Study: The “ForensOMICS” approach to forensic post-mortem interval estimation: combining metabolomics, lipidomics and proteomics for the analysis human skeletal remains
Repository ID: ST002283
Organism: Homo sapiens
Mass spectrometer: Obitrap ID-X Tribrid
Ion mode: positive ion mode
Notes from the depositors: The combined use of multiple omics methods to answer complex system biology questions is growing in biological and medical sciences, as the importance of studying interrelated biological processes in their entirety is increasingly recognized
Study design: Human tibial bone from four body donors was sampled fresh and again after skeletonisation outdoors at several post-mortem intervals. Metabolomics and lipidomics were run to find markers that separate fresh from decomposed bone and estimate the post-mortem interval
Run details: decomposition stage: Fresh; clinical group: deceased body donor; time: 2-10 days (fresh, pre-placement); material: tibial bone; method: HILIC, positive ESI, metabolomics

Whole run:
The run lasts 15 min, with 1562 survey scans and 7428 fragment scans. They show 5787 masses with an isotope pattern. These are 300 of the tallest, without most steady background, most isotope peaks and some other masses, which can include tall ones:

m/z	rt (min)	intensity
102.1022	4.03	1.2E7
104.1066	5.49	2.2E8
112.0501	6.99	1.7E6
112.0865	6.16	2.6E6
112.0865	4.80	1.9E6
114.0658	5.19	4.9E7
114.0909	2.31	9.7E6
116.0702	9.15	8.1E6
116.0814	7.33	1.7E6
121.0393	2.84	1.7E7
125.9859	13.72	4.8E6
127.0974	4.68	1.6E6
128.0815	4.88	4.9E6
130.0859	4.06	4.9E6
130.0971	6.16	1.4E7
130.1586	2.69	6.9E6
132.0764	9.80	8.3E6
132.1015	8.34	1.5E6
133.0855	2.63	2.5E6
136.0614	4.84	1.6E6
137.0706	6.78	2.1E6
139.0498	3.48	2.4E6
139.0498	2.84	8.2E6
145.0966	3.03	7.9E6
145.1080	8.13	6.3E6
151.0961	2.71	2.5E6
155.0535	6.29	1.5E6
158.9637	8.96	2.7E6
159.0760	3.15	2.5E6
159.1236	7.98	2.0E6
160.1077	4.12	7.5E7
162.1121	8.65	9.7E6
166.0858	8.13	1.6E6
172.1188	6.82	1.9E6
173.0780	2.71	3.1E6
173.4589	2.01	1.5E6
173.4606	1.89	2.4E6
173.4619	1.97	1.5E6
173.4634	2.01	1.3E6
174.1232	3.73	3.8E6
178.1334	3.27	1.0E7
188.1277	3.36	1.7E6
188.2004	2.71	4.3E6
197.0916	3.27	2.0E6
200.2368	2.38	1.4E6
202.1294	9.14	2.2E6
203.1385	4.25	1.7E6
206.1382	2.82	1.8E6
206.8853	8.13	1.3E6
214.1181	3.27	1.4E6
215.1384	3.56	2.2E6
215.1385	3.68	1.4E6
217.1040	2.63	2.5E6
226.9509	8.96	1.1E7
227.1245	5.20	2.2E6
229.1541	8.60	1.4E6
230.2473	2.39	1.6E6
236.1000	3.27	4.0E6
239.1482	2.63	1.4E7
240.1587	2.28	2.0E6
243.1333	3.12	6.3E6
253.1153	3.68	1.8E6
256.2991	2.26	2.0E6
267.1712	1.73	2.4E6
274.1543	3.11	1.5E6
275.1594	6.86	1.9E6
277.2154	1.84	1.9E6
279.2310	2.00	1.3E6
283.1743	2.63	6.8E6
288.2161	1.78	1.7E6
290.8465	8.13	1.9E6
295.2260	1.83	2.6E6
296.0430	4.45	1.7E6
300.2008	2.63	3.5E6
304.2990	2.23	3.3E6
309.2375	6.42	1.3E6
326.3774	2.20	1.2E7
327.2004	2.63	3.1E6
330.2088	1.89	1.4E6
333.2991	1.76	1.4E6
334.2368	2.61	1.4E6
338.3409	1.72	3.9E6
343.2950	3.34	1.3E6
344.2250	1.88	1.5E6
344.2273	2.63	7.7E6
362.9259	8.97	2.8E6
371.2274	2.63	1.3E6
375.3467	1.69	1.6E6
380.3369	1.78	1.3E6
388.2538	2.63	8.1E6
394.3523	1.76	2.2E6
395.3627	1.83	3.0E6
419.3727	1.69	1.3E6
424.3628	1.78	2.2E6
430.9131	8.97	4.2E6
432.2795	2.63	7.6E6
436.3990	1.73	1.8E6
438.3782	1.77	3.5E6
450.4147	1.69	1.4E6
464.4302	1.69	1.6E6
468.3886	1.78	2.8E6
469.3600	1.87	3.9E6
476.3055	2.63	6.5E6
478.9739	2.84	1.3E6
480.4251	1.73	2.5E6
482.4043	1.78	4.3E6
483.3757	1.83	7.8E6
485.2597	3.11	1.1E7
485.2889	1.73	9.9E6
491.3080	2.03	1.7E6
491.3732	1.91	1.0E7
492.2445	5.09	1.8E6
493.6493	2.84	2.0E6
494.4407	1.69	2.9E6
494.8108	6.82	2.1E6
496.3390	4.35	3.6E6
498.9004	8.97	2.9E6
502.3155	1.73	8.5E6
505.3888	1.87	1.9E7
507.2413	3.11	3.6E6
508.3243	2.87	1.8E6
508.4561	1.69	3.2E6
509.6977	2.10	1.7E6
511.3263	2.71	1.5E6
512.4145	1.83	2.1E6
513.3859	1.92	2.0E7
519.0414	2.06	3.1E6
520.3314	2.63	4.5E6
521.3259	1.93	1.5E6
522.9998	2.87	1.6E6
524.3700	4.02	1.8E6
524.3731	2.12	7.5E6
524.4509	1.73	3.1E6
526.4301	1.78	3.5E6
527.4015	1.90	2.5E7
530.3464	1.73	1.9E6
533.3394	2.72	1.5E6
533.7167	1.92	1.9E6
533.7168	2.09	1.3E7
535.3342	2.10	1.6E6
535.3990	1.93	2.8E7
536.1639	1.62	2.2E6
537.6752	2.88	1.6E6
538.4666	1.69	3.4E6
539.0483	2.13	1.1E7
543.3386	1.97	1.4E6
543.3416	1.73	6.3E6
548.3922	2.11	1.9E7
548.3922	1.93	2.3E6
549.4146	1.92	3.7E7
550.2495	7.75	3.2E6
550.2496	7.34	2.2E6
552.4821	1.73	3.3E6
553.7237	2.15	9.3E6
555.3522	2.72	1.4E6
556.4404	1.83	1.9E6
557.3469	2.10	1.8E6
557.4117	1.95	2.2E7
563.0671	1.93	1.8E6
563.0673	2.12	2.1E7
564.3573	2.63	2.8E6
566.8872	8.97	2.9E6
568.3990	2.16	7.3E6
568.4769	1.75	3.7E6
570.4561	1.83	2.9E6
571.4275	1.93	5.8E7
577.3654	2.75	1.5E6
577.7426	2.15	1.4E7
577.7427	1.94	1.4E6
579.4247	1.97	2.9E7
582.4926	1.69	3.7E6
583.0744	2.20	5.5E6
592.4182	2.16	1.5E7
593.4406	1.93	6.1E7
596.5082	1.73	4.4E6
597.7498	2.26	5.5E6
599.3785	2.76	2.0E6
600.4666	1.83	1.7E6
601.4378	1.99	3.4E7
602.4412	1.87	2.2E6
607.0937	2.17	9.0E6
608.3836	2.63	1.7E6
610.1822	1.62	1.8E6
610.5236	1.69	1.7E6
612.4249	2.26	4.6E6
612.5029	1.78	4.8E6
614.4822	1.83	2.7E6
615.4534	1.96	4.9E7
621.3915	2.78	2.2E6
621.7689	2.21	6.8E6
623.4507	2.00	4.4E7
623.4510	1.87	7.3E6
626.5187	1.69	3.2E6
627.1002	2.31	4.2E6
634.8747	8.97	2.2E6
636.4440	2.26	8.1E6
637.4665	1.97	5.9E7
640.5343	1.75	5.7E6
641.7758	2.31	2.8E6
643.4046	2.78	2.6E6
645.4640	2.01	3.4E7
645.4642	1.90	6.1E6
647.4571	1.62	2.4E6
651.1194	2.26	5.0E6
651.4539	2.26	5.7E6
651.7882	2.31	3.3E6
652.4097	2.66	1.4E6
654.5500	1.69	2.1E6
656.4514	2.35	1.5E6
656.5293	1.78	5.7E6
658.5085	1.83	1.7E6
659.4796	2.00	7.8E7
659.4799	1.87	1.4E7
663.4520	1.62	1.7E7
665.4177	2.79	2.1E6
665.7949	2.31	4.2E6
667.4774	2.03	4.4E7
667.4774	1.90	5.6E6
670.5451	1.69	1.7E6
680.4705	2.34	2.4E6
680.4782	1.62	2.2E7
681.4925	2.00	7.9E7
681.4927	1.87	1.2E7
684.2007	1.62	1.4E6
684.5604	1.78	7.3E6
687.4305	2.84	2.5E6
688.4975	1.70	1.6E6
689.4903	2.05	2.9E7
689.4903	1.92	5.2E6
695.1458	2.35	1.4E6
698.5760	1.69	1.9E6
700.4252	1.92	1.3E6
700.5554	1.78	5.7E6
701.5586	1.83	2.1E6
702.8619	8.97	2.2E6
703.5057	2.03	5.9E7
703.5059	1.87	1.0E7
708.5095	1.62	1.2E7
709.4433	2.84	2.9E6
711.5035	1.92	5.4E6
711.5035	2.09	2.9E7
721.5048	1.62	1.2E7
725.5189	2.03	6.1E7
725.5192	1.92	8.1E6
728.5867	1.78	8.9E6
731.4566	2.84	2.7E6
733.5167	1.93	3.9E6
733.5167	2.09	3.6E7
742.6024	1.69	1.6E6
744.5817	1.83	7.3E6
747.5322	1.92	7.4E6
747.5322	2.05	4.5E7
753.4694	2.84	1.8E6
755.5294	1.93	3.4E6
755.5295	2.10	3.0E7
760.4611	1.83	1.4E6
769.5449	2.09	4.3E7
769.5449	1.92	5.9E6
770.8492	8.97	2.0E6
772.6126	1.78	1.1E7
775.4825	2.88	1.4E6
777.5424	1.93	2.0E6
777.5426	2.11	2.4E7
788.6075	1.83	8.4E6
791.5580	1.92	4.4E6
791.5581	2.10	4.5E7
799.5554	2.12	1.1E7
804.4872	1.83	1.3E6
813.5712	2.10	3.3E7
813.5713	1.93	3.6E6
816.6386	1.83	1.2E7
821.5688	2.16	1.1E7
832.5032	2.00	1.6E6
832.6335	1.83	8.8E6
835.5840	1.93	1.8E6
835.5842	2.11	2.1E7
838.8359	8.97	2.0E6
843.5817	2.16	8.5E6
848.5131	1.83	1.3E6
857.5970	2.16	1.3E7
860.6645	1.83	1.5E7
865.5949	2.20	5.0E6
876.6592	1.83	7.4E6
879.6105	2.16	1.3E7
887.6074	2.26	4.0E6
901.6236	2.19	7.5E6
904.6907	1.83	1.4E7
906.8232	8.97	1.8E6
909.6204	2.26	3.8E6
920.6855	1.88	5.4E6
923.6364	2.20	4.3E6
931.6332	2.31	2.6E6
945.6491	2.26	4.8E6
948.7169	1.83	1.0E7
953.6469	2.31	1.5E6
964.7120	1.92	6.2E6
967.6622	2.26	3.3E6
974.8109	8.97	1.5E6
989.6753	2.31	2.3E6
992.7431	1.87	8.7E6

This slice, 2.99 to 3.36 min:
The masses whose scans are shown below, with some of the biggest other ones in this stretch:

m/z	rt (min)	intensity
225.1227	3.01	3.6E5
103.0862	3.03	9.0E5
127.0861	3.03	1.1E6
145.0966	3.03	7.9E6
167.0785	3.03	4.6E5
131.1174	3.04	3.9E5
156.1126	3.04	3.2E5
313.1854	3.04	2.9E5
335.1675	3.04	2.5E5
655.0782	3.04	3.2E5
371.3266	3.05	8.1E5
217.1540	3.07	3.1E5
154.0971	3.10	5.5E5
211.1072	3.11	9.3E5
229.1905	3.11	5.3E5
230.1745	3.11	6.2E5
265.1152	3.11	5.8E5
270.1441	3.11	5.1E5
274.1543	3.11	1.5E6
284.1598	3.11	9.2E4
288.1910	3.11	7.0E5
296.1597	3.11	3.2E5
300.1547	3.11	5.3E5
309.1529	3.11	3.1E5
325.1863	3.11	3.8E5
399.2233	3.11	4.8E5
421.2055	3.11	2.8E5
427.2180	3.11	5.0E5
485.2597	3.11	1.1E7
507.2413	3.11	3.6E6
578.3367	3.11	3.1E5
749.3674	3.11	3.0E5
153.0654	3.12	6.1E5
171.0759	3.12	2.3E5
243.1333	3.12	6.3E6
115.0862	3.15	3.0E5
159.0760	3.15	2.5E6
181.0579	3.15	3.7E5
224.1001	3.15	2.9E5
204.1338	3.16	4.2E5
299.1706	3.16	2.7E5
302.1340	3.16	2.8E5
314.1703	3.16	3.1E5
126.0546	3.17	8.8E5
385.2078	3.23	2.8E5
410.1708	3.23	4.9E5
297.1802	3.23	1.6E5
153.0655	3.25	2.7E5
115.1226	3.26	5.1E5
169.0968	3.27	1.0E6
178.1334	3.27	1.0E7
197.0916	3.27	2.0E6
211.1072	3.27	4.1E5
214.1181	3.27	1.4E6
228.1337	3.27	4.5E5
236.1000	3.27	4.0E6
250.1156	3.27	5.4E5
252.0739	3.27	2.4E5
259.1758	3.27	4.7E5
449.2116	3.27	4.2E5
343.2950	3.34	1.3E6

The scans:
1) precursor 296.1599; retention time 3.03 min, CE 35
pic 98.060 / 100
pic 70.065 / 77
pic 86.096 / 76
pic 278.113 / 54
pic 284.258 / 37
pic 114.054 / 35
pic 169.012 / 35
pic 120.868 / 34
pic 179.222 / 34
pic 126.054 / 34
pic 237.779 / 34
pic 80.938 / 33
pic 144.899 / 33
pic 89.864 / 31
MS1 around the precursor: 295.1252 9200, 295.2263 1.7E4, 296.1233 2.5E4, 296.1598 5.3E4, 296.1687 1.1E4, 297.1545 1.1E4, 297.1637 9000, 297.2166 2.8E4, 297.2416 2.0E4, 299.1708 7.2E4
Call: Ion formula probably C14H22N3O4+. Estimated probability 0.70.
Assigned peaks: 70.065: C4H8N+; 86.096: C5H12N+; 98.060: C5H8NO+ (loss of C9H14N2O3); 114.054: C5H8NO2+ (loss of C9H14N2O2); 126.054: C6H8NO2+ (loss of C8H14N2O2); 169.012: C5H3N3O4+•

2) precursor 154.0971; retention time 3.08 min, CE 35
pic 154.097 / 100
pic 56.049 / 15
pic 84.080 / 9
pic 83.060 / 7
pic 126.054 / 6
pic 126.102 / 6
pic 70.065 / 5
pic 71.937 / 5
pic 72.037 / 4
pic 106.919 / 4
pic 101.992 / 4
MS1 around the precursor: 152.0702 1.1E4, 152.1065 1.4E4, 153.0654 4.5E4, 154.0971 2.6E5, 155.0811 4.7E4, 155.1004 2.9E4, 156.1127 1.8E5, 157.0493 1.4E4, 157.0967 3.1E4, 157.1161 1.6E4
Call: Ion formula C7H12N3O+; adduct and structure open. Estimated probability 1.00.
Assigned peaks: 56.049: C3H6N+ (loss of C4H6N2O); 70.065: C4H8N+ (loss of C3H4N2O); 83.060: C4H7N2+ (loss of C3H5NO); 84.080: C5H10N+ (loss of C2H2N2O); 126.102: C6H12N3+ (loss of CO); 154.097: precursor

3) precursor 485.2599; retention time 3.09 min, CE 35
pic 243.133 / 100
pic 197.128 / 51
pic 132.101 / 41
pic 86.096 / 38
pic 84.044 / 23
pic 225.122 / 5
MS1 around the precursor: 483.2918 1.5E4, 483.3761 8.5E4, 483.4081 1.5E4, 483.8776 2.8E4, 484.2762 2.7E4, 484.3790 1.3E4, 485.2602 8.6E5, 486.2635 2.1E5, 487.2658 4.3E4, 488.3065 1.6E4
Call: Ion formula probably C22H37N4O8+. Estimated probability 0.90. Class: Carboxylic acids and derivatives.
Assigned peaks: 84.044: C4H6NO+; 86.096: C5H12N+; 132.101: C6H14NO2+; 197.128: C10H17N2O2+; 225.122: C11H17N2O3+; 243.133: C11H19N2O4+

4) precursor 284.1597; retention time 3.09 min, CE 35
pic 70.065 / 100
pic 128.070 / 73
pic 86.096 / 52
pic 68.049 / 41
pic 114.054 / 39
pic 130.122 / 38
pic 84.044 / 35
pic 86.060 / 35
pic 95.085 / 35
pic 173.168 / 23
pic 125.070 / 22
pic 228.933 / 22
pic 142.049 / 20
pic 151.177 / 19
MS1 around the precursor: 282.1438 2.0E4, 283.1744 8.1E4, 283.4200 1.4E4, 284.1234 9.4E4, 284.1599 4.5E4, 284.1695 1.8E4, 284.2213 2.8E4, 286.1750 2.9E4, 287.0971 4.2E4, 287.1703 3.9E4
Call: Ion formula probably C13H22N3O4+. Estimated probability 0.75. The spectrum may be mixed.
Assigned peaks: 68.049: C4H6N+; 70.065: C4H8N+; 84.044: C4H6NO+; 86.060: C4H8NO+ (loss of C9H14N2O3); 86.096: C5H12N+ (loss of C8H10N2O4); 95.085: C7H11+ (loss of C6H11N3O4); 114.054: C5H8NO2+ (loss of C8H14N2O2); 125.070: C6H9N2O+ (loss of C7H13NO3); 128.070: C6H10NO2+ (loss of C7H12N2O2); 130.122: C7H16NO+ (loss of C6H6N2O3); 142.049: C6H8NO3+ (loss of C7H14N2O)

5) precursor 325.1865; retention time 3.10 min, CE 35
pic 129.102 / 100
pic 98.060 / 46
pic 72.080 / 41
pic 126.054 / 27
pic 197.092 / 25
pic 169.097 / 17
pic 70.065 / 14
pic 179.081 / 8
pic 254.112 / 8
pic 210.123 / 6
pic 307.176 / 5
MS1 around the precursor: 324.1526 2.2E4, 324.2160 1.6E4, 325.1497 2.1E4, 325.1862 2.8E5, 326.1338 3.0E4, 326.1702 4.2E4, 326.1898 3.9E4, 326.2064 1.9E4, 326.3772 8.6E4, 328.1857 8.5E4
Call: C15H25N4O4+; most likely C15H24N4O4 as [M+H]+. No structure assigned. Estimated probability 0.94. Class: Carboxylic acids and derivatives.
Chance of each structure for C15H24N4O4 [M+H]+: CC(NC(=O)C1CCCN1C=O)C(=O)NCC(=O)N1CCCC1 (in silico) 0.16; none of these 0.84
Assigned peaks: 70.065: C4H8N+; 72.080: C4H10N+; 98.060: C5H8NO+; 126.054: C6H8NO2+ (loss of C9H17N3O2); 129.102: C6H13N2O+ (loss of C9H12N2O3); 169.097: C8H13N2O2+ (loss of C7H12N2O2); 179.081: C9H11N2O2+ (loss of C6H14N2O2); 197.092: C9H13N2O3+ (loss of C6H12N2O); 210.123: C10H16N3O2+ (loss of C5H9NO2); 254.112: C11H16N3O4+ (loss of C4H9N)

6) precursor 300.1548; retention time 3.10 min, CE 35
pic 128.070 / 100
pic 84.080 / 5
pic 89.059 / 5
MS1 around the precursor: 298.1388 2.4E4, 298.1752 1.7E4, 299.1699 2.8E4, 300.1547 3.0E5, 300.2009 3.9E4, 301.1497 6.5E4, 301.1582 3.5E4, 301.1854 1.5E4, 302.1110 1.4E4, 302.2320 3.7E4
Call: C13H22N3O5+; most likely C13H21N3O5 as [M+H]+. No structure assigned. Estimated probability 1.00.
Assigned peaks: 84.080: C5H10N+; 89.059: C4H9O2+; 128.070: C6H10NO2+ (loss of C7H12N2O3)

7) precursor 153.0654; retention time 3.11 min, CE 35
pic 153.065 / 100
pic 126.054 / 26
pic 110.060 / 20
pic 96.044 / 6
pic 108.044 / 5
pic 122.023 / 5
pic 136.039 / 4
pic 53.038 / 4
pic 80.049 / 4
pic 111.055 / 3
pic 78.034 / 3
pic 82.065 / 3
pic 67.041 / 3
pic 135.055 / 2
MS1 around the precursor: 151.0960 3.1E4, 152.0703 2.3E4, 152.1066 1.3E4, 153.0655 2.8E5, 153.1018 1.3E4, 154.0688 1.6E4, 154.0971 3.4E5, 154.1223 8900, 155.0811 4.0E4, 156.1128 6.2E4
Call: Ion formula C7H9N2O2+; adduct and structure open. Estimated probability 1.00. Class: Pyridines and derivatives.
Assigned peaks: 53.038: C4H5+ (loss of C3H4N2O2); 78.034: C5H4N+ (loss of C2H5NO2); 80.049: C5H6N+ (loss of C2H3NO2); 82.065: C5H8N+ (loss of C2HNO2); 96.044: C5H6NO+ (loss of C2H3NO); 108.044: C6H6NO+ (loss of CH3NO); 110.060: C6H8NO+ (loss of HNCO); 111.055: C5H7N2O+ (loss of C2H2O); 122.023: C6H4NO2+ (loss of CH5N); 126.054: C6H8NO2+ (loss of HCN); 135.055: C7H7N2O+ (loss of H2O); 136.039: C7H6NO2+ (loss of NH3); 153.065: precursor

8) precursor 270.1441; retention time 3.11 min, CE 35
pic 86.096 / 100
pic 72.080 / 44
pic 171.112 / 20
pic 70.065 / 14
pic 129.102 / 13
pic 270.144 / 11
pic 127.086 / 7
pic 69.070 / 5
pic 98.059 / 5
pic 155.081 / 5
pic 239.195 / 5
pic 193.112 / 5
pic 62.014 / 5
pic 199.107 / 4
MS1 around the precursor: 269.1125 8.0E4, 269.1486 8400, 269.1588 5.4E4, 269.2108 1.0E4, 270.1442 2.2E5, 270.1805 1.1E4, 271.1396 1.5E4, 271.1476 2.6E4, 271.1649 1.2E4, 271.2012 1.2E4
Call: Ion formula probably C12H20N3O4+. Estimated probability 0.84.
Assigned peaks: 69.070: C5H9+; 70.065: C4H8N+; 72.080: C4H10N+ (loss of C8H10N2O4); 86.096: C5H12N+ (loss of C7H8N2O4); 98.059: C5H8NO+ (loss of C7H12N2O3); 127.086: C6H11N2O+ (loss of C6H9NO3); 129.102: C6H13N2O+ (loss of C6H7NO3); 155.081: C7H11N2O2+ (loss of C5H9NO2); 171.112: C8H15N2O2+ (loss of C4H5NO2); 199.107: C9H15N2O3+ (loss of C3H5NO); 270.144: precursor

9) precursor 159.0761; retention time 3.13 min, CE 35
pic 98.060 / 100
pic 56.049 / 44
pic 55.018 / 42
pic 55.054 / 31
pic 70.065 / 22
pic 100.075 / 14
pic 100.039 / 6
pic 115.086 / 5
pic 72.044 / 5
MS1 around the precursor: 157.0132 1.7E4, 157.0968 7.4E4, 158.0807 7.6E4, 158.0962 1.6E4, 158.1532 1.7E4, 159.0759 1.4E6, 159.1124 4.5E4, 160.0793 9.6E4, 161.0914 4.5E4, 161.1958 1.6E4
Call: Ion formula C6H11N2O3+; adduct and structure open. Estimated probability 0.99.
Assigned peaks: 55.018: C3H3O+ (loss of C3H8N2O2); 55.054: C4H7+ (loss of C2H4N2O3); 56.049: C3H6N+ (loss of C3H5NO3); 70.065: C4H8N+ (loss of C2H3NO3); 72.044: C3H6NO+ (loss of C3H5NO2); 98.060: C5H8NO+ (loss of CH3NO2); 100.039: C4H6NO2+ (loss of C2H5NO); 100.075: C5H10NO+ (loss of CHNO2); 115.086: C5H11N2O+ (loss of CO2)

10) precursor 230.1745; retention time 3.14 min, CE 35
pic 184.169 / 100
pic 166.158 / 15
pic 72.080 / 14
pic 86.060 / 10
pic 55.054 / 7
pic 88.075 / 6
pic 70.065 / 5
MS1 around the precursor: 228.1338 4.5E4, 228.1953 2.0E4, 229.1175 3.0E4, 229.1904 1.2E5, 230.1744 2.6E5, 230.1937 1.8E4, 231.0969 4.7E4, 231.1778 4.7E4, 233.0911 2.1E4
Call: C12H24NO3+; most likely C12H23NO3 as [M+H]+. No structure assigned. Estimated probability 0.97. Class: Carboxylic acids and derivatives.
Assigned peaks: 55.054: C4H7+ (loss of C8H17NO3); 70.065: C4H8N+ (loss of C8H16O3); 72.080: C4H10N+ (loss of C8H14O3); 86.060: C4H8NO+ (loss of C8H16O2); 88.075: C4H10NO+ (loss of C8H14O2); 166.158: C11H20N+ (loss of CH2O2 + H2O); 184.169: C11H22NO+ (loss of CH2O2)

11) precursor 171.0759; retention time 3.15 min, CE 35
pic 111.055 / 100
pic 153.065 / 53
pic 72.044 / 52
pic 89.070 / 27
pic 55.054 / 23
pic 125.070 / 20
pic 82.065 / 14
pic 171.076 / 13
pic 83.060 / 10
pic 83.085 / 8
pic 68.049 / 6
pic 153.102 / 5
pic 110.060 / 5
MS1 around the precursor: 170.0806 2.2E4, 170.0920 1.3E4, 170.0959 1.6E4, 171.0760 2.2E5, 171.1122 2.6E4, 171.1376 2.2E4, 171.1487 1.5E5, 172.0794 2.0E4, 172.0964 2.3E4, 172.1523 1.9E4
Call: Ion formula C7H11N2O3+; adduct and structure open. Estimated probability 1.00.
Assigned peaks: 55.054: C4H7+ (loss of C3H4N2O3); 68.049: C4H6N+ (loss of C3H5NO3); 72.044: C3H6NO+ (loss of C4H5NO2); 82.065: C5H8N+ (loss of C2H3NO3); 83.060: C4H7N2+ (loss of C3H4O3); 83.085: C6H11+ (loss of CN2O3); 89.070: C3H9N2O+ (loss of C4H2O2); 110.060: C6H8NO+ (loss of CH3NO2); 111.055: C5H7N2O+ (loss of C2H4O2); 125.070: C6H9N2O+ (loss of CH2O2); 153.065: C7H9N2O2+ (loss of H2O); 171.076: precursor

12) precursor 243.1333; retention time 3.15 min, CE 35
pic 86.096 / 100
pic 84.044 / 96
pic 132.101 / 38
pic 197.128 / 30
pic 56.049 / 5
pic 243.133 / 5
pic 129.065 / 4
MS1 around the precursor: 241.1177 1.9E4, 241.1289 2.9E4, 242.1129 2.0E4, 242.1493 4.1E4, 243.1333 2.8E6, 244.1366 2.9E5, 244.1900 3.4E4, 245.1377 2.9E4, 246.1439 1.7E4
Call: Appears at about the same time as scan 3, whose fragments include this mass, so it may be a piece formed before the scan. Going by this scan only: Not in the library, but it fragments like Pyroglutamylvaline (CC(C)C(NC(=O)C1CCC(=O)N1)C(=O)O) offset by +14.0157 = +CH2. So [M+H]+ of C11H18N2O4. Most simply one more CH2 (methylated form or homolog), position undetermined. The formula is firmer than the structure.
Assigned peaks: 56.049: C3H6N+ (loss of C8H13NO4); 84.044: C4H6NO+ (loss of C7H13NO3); 86.096: C5H12N+ (loss of C6H7NO4); 129.065: C5H9N2O2+ (loss of C6H10O2); 132.101: C6H14NO2+ (loss of C5H5NO2); 197.128: C10H17N2O2+ (loss of CH2O2); 243.133: precursor

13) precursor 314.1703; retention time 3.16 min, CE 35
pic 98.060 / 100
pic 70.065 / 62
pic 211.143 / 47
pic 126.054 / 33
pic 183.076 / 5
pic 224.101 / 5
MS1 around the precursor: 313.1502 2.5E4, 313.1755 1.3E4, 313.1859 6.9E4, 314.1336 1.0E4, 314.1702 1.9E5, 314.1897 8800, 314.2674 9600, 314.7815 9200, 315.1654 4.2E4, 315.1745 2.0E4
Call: C14H24N3O5+; most likely C14H23N3O5 as [M+H]+. No structure assigned. Estimated probability 0.98.
Chance of each structure for C14H23N3O5 [M+H]+: CC(C)CC(NC(=O)C1CCCN1C=O)C(=O)NCC(=O)O (in silico) 0.08; CCC(C)C(NC(=O)C1CCCN1C=O)C(=O)NCC(=O)O (in silico) 0.08; none of these 0.84
Assigned peaks: 70.065: C4H8N+; 98.060: C5H8NO+; 126.054: C6H8NO2+ (loss of C8H16N2O3); 183.076: C8H11N2O3+ (loss of C6H13NO2); 211.143: C11H19N2O2+ (loss of C3H5NO3); 224.101: C10H14N3O3+ (loss of C4H10O2)

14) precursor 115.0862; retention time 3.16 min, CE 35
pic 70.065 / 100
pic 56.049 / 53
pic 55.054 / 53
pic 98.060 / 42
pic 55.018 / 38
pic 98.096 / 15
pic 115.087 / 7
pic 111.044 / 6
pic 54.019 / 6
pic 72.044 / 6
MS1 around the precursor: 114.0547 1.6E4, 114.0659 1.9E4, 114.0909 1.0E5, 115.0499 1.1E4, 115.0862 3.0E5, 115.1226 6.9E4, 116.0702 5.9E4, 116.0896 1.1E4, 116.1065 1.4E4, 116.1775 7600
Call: Ion formula C5H11N2O+; adduct and structure open. Estimated probability 1.00.
Assigned peaks: 55.018: C3H3O+ (loss of C2H8N2); 55.054: C4H7+ (loss of CH4N2O); 56.049: C3H6N+ (loss of C2H5NO); 70.065: C4H8N+ (loss of CH3NO); 72.044: C3H6NO+ (loss of C2H5N); 98.060: C5H8NO+ (loss of NH3); 115.087: precursor

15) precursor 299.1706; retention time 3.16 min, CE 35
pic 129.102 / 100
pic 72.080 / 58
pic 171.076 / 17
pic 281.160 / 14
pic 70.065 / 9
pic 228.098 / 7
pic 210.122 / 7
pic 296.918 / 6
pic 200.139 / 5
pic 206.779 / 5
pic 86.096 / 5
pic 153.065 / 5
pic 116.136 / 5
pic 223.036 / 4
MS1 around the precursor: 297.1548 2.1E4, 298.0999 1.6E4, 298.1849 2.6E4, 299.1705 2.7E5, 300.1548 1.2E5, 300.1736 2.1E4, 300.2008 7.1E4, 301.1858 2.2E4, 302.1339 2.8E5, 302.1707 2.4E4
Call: C13H23N4O4+; most likely C13H22N4O4 as [M+H]+. No structure assigned. Estimated probability 0.89. Class: Carboxylic acids and derivatives.
Assigned peaks: 70.065: C4H8N+; 72.080: C4H10N+; 86.096: C5H12N+; 129.102: C6H13N2O+ (loss of C7H10N2O3); 153.065: C7H9N2O2+ (loss of C6H14N2O2); 171.076: C7H11N2O3+ (loss of C6H12N2O); 200.139: C9H18N3O2+ (loss of C4H5NO2); 210.122: C10H16N3O2+ (loss of C3H7NO2); 281.160: C13H21N4O3+ (loss of H2O)

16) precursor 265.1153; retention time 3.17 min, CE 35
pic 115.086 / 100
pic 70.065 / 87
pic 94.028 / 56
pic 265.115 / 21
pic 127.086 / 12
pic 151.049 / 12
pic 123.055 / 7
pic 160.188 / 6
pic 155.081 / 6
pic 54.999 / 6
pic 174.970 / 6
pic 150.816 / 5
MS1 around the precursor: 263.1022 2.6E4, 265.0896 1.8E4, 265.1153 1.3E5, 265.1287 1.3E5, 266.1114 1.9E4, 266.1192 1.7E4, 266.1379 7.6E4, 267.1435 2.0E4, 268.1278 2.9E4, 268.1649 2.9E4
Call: Comes out with scan 12, and together they fit one molecule, C11H18N2O4, as [M+H]+ there and [M+Na]+ here. So this ion is probably C11H18N2NaO4+.
Assigned peaks: 70.065: C4H8N+ (loss of C7H10NNaO4); 94.028: C5H4NO+ (loss of C6H14NNaO3); 115.086: C5H11N2O+ (loss of C6H7NaO3); 123.055: C6H7N2O+ (loss of C5H11NaO3); 127.086: C6H11N2O+ (loss of C5H7NaO3); 151.049: C7H7N2O2+; 155.081: C7H11N2O2+ (loss of C4H7NaO2); 265.115: precursor

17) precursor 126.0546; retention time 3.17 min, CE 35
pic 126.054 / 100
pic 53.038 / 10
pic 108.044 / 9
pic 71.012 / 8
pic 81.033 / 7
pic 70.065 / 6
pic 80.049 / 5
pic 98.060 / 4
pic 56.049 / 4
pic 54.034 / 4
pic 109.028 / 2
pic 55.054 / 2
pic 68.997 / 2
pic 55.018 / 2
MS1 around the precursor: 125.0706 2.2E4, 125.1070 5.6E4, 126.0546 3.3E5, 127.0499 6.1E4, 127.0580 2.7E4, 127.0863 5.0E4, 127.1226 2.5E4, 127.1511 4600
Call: Ion formula C6H8NO2+; adduct and structure open. May be an in-source fragment. Estimated probability 1.00.
Assigned peaks: 53.038: C4H5+ (loss of C2H3NO2); 54.034: C3H4N+ (loss of C3H4O2); 55.018: C3H3O+ (loss of C3H5NO); 55.054: C4H7+ (loss of C2HNO2); 56.049: C3H6N+ (loss of C3H2O2); 68.997: C3HO2+ (loss of C3H7N); 70.065: C4H8N+ (loss of C2O2); 71.012: C3H3O2+ (loss of C3H5N); 80.049: C5H6N+ (loss of CH2O2); 81.033: C5H5O+ (loss of CH3NO); 98.060: C5H8NO+ (loss of CO); 108.044: C6H6NO+ (loss of H2O); 109.028: C6H5O2+ (loss of NH3); 126.054: precursor

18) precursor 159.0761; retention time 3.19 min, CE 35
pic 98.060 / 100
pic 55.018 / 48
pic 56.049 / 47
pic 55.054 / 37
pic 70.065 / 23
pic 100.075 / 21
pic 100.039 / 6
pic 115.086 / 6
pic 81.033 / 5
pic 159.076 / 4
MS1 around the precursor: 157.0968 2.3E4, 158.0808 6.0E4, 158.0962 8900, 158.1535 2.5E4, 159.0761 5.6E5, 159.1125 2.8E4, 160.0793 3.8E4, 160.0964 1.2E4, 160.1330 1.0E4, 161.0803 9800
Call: Ion formula C6H11N2O3+; adduct and structure open. Estimated probability 0.99.
Assigned peaks: 55.018: C3H3O+ (loss of C3H8N2O2); 55.054: C4H7+ (loss of C2H4N2O3); 56.049: C3H6N+ (loss of C3H5NO3); 70.065: C4H8N+ (loss of C2H3NO3); 81.033: C5H5O+ (loss of CH6N2O2); 98.060: C5H8NO+ (loss of CH3NO2); 100.039: C4H6NO2+ (loss of C2H5NO); 100.075: C5H10NO+ (loss of CHNO2); 115.086: C5H11N2O+ (loss of CO2); 159.076: precursor

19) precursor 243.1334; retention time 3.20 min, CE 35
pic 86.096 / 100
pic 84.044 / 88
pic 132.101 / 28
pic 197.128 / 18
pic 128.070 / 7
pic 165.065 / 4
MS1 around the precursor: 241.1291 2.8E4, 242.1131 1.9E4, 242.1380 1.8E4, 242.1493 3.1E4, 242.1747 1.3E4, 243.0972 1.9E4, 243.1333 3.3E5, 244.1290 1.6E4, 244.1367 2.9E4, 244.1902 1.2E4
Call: Elutes with scan 3, which has this ion among its fragments, so it may be a piece broken off in the ion source. Without that clue: Ion formula C11H19N2O4+; adduct and structure open. Estimated probability 1.00.
Assigned peaks: 84.044: C4H6NO+ (loss of C7H13NO3); 86.096: C5H12N+ (loss of C6H7NO4); 128.070: C6H10NO2+ (loss of C5H9NO2); 132.101: C6H14NO2+ (loss of C5H5NO2); 165.065: C8H9N2O2+; 197.128: C10H17N2O2+ (loss of CH2O2)

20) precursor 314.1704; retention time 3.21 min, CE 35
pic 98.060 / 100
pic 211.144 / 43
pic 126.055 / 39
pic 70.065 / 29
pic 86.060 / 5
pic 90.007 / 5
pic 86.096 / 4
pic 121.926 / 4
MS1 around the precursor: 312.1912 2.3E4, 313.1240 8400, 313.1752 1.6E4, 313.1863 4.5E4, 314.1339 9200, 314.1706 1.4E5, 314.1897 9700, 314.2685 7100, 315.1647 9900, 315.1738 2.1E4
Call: C14H24N3O5+; most likely C14H23N3O5 as [M+H]+. No structure assigned. Estimated probability 0.98.
Chance of each structure for C14H23N3O5 [M+H]+: CC(C)CC(NC(=O)C1CCCN1C=O)C(=O)NCC(=O)O (in silico) 0.08; CCC(C)C(NC(=O)C1CCCN1C=O)C(=O)NCC(=O)O (in silico) 0.08; none of these 0.84
Assigned peaks: 70.065: C4H8N+; 86.060: C4H8NO+; 86.096: C5H12N+; 98.060: C5H8NO+; 126.055: C6H8NO2+ (loss of C8H16N2O3); 211.144: C11H19N2O2+ (loss of C3H5NO3)

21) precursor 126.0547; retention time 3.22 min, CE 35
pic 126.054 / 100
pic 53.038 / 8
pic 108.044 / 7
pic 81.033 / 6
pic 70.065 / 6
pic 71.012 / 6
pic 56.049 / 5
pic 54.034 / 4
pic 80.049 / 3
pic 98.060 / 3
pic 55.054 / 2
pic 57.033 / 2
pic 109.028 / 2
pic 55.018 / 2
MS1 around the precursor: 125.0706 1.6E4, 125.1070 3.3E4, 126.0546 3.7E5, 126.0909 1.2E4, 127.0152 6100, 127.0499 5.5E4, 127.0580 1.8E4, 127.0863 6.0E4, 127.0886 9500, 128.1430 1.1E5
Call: Ion formula C6H8NO2+; adduct and structure open. Estimated probability 1.00.
Assigned peaks: 53.038: C4H5+ (loss of C2H3NO2); 54.034: C3H4N+ (loss of C3H4O2); 55.018: C3H3O+ (loss of C3H5NO); 55.054: C4H7+ (loss of C2HNO2); 56.049: C3H6N+ (loss of C3H2O2); 57.033: C3H5O+ (loss of C3H3NO); 70.065: C4H8N+ (loss of C2O2); 71.012: C3H3O2+ (loss of C3H5N); 80.049: C5H6N+ (loss of CH2O2); 81.033: C5H5O+ (loss of CH3NO); 98.060: C5H8NO+ (loss of CO); 108.044: C6H6NO+ (loss of H2O); 109.028: C6H5O2+ (loss of NH3); 126.054: precursor

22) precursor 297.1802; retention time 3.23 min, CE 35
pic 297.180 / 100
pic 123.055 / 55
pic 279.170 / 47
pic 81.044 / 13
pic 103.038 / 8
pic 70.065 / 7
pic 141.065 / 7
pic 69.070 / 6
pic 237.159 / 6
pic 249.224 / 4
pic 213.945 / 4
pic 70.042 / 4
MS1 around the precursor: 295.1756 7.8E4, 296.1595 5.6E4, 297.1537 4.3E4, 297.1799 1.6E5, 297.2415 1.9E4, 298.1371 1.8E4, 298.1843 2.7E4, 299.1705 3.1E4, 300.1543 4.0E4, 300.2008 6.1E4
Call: Ion formula C15H25N2O4+; adduct and structure open. Estimated probability 0.98.
Assigned peaks: 69.070: C5H9+; 70.065: C4H8N+; 81.044: C4H5N2+; 103.038: C4H7O3+ (loss of C11H18N2O); 123.055: C6H7N2O+ (loss of C9H18O3); 141.065: C6H9N2O2+ (loss of C9H16O2); 237.159: C13H21N2O2+ (loss of C2H4O2); 279.170: C15H23N2O3+ (loss of H2O); 297.180: precursor

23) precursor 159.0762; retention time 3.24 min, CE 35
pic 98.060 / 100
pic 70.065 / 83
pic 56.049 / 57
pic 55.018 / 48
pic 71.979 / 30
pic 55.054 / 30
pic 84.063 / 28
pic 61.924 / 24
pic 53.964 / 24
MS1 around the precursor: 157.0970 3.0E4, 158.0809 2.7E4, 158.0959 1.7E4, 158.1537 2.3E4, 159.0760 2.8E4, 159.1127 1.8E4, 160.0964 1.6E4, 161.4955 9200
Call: Ion formula C6H11N2O3+; adduct and structure open. Estimated probability 0.99.
Chance of each structure for C6H10N2O3 [M+H]+: (5-oxopyrrolidin-2-yl)methylcarbamic acid, O=C(O)NCC1CCC(=O)N1 0.08; 3-(2-oxo-1,3-oxazolidin-5-yl)propanamide, NC(=O)CCC1CNC(=O)O1 0.05; (6-oxopiperidin-3-yl)carbamic acid, O=C(O)NC1CCC(=O)NC1 0.03; none of these 0.84
Assigned peaks: 55.018: C3H3O+ (loss of C3H8N2O2); 55.054: C4H7+ (loss of C2H4N2O3); 56.049: C3H6N+ (loss of C3H5NO3); 70.065: C4H8N+ (loss of C2H3NO3); 98.060: C5H8NO+ (loss of CH3NO2)

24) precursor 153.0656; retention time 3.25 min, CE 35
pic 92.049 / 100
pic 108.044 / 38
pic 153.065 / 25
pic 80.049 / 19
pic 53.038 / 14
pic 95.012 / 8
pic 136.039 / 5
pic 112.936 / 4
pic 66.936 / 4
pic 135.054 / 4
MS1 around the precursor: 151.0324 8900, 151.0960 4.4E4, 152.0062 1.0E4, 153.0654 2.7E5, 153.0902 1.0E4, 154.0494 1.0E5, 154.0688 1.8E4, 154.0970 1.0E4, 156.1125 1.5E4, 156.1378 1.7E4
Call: Level 3: C7H8N2O2 | [M+H]+ | N=C(O)c1cn(C)ccc1=O or isomer.
Assigned peaks: 53.038: C4H5+ (loss of C3H4N2O2); 80.049: C5H6N+ (loss of C2H3NO2); 92.049: C6H6N+ (loss of CH3NO2); 95.012: C5H3O2+ (loss of C2H6N2); 108.044: C6H6NO+ (loss of CH3NO); 136.039: C7H6NO2+ (loss of NH3); 153.065: precursor

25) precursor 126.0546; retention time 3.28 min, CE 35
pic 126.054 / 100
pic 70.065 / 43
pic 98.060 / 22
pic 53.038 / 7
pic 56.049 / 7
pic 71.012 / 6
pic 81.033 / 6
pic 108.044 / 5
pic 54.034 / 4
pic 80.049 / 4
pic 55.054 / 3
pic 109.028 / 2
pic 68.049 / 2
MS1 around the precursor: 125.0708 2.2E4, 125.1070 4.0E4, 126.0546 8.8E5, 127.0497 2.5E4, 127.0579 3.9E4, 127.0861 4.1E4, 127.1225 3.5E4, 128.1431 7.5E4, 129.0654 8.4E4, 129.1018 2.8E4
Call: Ion formula C6H8NO2+; adduct and structure open. Estimated probability 1.00.
Assigned peaks: 53.038: C4H5+ (loss of C2H3NO2); 54.034: C3H4N+ (loss of C3H4O2); 55.054: C4H7+ (loss of C2HNO2); 56.049: C3H6N+ (loss of C3H2O2); 68.049: C4H6N+ (loss of C2H2O2); 70.065: C4H8N+ (loss of C2O2); 71.012: C3H3O2+ (loss of C3H5N); 80.049: C5H6N+ (loss of CH2O2); 81.033: C5H5O+ (loss of CH3NO); 98.060: C5H8NO+ (loss of CO); 108.044: C6H6NO+ (loss of H2O); 109.028: C6H5O2+ (loss of NH3); 126.054: precursor

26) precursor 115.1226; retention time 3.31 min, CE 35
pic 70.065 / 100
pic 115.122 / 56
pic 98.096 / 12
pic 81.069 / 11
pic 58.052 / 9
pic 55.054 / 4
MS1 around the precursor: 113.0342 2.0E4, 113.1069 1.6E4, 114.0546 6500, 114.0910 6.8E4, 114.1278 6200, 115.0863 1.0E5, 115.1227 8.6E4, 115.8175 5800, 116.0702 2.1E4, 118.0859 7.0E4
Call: Ion formula C6H15N2+; adduct and structure open. Estimated probability 0.99.
Chance of each structure for C6H14N2 [M+H]+: 2-Piperidinemethanamine, NCC1CCCCN1 0.13; N,N-dimethylpyrrolidin-3-amine, CN(C)C1CCNC1 0.07; 1-N'-ethylbut-1-ene-1,1-diamine, CCC=C(N)NCC 0.05; 4-methylpent-2-ene-1,3-diamine, CC(C)C(N)=CCN 0.03; none of these 0.72
Assigned peaks: 55.054: C4H7+ (loss of C2H8N2); 70.065: C4H8N+ (loss of C2H7N); 98.096: C6H12N+ (loss of NH3); 115.122: precursor

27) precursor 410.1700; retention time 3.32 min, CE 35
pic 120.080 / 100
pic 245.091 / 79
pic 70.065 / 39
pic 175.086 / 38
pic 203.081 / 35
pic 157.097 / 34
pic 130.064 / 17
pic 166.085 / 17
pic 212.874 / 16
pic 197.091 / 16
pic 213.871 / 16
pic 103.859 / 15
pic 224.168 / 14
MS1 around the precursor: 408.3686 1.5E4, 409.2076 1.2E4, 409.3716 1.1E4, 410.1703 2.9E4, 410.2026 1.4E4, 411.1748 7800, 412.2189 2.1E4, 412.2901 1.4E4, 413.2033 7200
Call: C22H24N3O5+; most likely C22H23N3O5 as [M+H]+. No structure assigned. Estimated probability 0.77. Class: Carboxylic acids and derivatives.
Chance of each structure for C22H23N3O5 [M+H]+: O=C(CC1NC(=O)C(Cc2ccccc2)NC1=O)NC(Cc1ccccc1)C(=O)O (in silico) 0.17; none of these 0.83
Assigned peaks: 70.065: C4H8N+; 120.080: C8H10N+; 130.064: C9H8N+; 157.097: C7H13N2O2+; 166.085: C9H12NO2+; 175.086: C10H11N2O+; 197.091: C9H13N2O3+; 203.081: C11H11N2O2+; 245.091: C13H13N2O3+ (loss of C9H11NO2)

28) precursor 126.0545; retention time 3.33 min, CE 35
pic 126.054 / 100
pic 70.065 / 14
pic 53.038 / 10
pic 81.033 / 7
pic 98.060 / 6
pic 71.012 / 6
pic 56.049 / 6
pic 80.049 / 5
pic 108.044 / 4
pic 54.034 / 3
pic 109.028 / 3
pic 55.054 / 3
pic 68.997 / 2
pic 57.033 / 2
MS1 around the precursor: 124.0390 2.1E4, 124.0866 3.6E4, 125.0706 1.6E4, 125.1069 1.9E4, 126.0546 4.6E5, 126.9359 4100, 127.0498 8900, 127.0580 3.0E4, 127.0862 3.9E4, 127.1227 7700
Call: Ion formula C6H8NO2+; adduct and structure open. Estimated probability 1.00.
Assigned peaks: 53.038: C4H5+ (loss of C2H3NO2); 54.034: C3H4N+ (loss of C3H4O2); 55.054: C4H7+ (loss of C2HNO2); 56.049: C3H6N+ (loss of C3H2O2); 57.033: C3H5O+ (loss of C3H3NO); 68.997: C3HO2+ (loss of C3H7N); 70.065: C4H8N+ (loss of C2O2); 71.012: C3H3O2+ (loss of C3H5N); 80.049: C5H6N+ (loss of CH2O2); 81.033: C5H5O+ (loss of CH3NO); 98.060: C5H8NO+ (loss of CO); 108.044: C6H6NO+ (loss of H2O); 109.028: C6H5O2+ (loss of NH3); 126.054: precursor

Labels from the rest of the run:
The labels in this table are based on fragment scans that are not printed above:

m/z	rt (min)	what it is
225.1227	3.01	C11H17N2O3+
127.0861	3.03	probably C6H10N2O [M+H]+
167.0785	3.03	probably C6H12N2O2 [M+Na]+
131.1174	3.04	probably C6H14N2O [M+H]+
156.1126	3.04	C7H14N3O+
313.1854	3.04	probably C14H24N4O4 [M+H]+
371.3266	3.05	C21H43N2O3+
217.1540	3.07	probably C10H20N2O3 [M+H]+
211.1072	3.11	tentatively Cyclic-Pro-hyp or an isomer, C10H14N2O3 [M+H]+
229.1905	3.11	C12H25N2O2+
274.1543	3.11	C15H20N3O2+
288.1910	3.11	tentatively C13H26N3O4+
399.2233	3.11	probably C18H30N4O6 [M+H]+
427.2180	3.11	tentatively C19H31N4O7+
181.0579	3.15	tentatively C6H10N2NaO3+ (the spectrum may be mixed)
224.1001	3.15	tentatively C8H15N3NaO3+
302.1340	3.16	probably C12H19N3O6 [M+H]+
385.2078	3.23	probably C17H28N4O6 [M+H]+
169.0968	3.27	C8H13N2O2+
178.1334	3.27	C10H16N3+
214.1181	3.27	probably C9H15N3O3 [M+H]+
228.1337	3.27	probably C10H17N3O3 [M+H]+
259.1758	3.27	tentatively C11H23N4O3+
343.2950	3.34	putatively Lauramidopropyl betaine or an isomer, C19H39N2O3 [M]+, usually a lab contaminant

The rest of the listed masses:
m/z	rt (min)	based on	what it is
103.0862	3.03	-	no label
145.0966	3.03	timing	probably [M+H]+ of the molecule that gives 167.0785 (C6H12N2O2)
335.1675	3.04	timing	probably [M+Na]+ of the molecule that gives 313.1854 (C14H24N4O4)
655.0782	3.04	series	probably an ethoxylated polymer, in a series 44.026 Da apart in neutral mass
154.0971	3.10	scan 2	C7H12N3O+
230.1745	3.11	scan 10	probably C12H23NO3 [M+H]+
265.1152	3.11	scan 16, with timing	probably [M+Na]+ of the molecule that gives 243.1333 (C11H18N2O4)
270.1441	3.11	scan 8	tentatively C12H20N3O4+
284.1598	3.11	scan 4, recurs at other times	tentatively C13H22N3O4+ (the spectrum may be mixed) (perhaps background, or a peak's tail)
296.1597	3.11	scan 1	tentatively C14H22N3O4+
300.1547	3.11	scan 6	probably C13H21N3O5 [M+H]+
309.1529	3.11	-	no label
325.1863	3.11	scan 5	probably C15H24N4O4 [M+H]+
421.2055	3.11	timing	probably [2M+H]+ of the molecule that gives 211.1072 (tentatively Cyclic-Pro-hyp or an isomer)
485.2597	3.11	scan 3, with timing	probably [2M+H]+ of the molecule that gives 243.1333 (C11H18N2O4)
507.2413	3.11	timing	probably [2M+Na]+ of the molecule that gives 243.1333 (C11H18N2O4)
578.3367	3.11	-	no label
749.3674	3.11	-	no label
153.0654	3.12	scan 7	C7H9N2O2+
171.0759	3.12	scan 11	C7H11N2O3+
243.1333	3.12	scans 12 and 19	probably C11H18N2O4 [M+H]+
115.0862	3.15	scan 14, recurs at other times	C5H11N2O+ (perhaps background, or a peak's tail)
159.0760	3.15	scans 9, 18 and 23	C6H11N2O3+
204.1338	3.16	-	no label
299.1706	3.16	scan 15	probably C13H22N4O4 [M+H]+
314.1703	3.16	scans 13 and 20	probably C14H23N3O5 [M+H]+
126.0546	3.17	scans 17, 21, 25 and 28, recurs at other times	C6H8NO2+ (perhaps background, or a peak's tail)
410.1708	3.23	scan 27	probably C22H23N3O5 [M+H]+
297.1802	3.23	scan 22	C15H25N2O4+
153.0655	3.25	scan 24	tentatively Cn1ccc(=O)c(C(=N)O)c1 or an isomer, C7H8N2O2 [M+H]+
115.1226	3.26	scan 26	C6H15N2+
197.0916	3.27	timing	probably [M+H-NH3]+ of the molecule that gives 214.1181 (C9H15N3O3)
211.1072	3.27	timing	probably [M+H-NH3]+ of the molecule that gives 228.1337 (C10H17N3O3)
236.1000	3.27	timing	probably [M+Na]+ of the molecule that gives 214.1181 (C9H15N3O3)
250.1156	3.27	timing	probably [M+Na]+ of the molecule that gives 228.1337 (C10H17N3O3)
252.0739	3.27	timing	probably [M+K]+ of the molecule that gives 214.1181 (C9H15N3O3)
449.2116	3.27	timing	probably [2M+Na]+ of the molecule that gives 214.1181 (C9H15N3O3)

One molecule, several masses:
- At 3.03 min, 2 masses probably come from one molecule, C6H12N2O2: 167.0785 [M+Na]+ and 145.0966 [M+H]+.
- At 3.04 min, 2 masses probably come from one molecule, C14H24N4O4: 313.1854 [M+H]+ and 335.1675 [M+Na]+.
- At 3.11 min, 2 masses probably come from one molecule, tentatively Cyclic-Pro-hyp or an isomer (C10H14N2O3): 211.1072 [M+H]+ and 421.2055 [2M+H]+.
- At 3.12 min, 4 masses probably come from one molecule, C11H18N2O4: 243.1333 [M+H]+, 265.1152 [M+Na]+, 485.2597 [2M+H]+ and 507.2413 [2M+Na]+.
- At 3.27 min, 5 masses probably come from one molecule, C9H15N3O3: 214.1181 [M+H]+, 236.1000 [M+Na]+, 252.0739 [M+K]+, 449.2116 [2M+Na]+ and 197.0916 [M+H-NH3]+.
- At 3.27 min, 3 masses probably come from one molecule, C10H17N3O3: 228.1337 [M+H]+, 250.1156 [M+Na]+ and 211.1072 [M+H-NH3]+.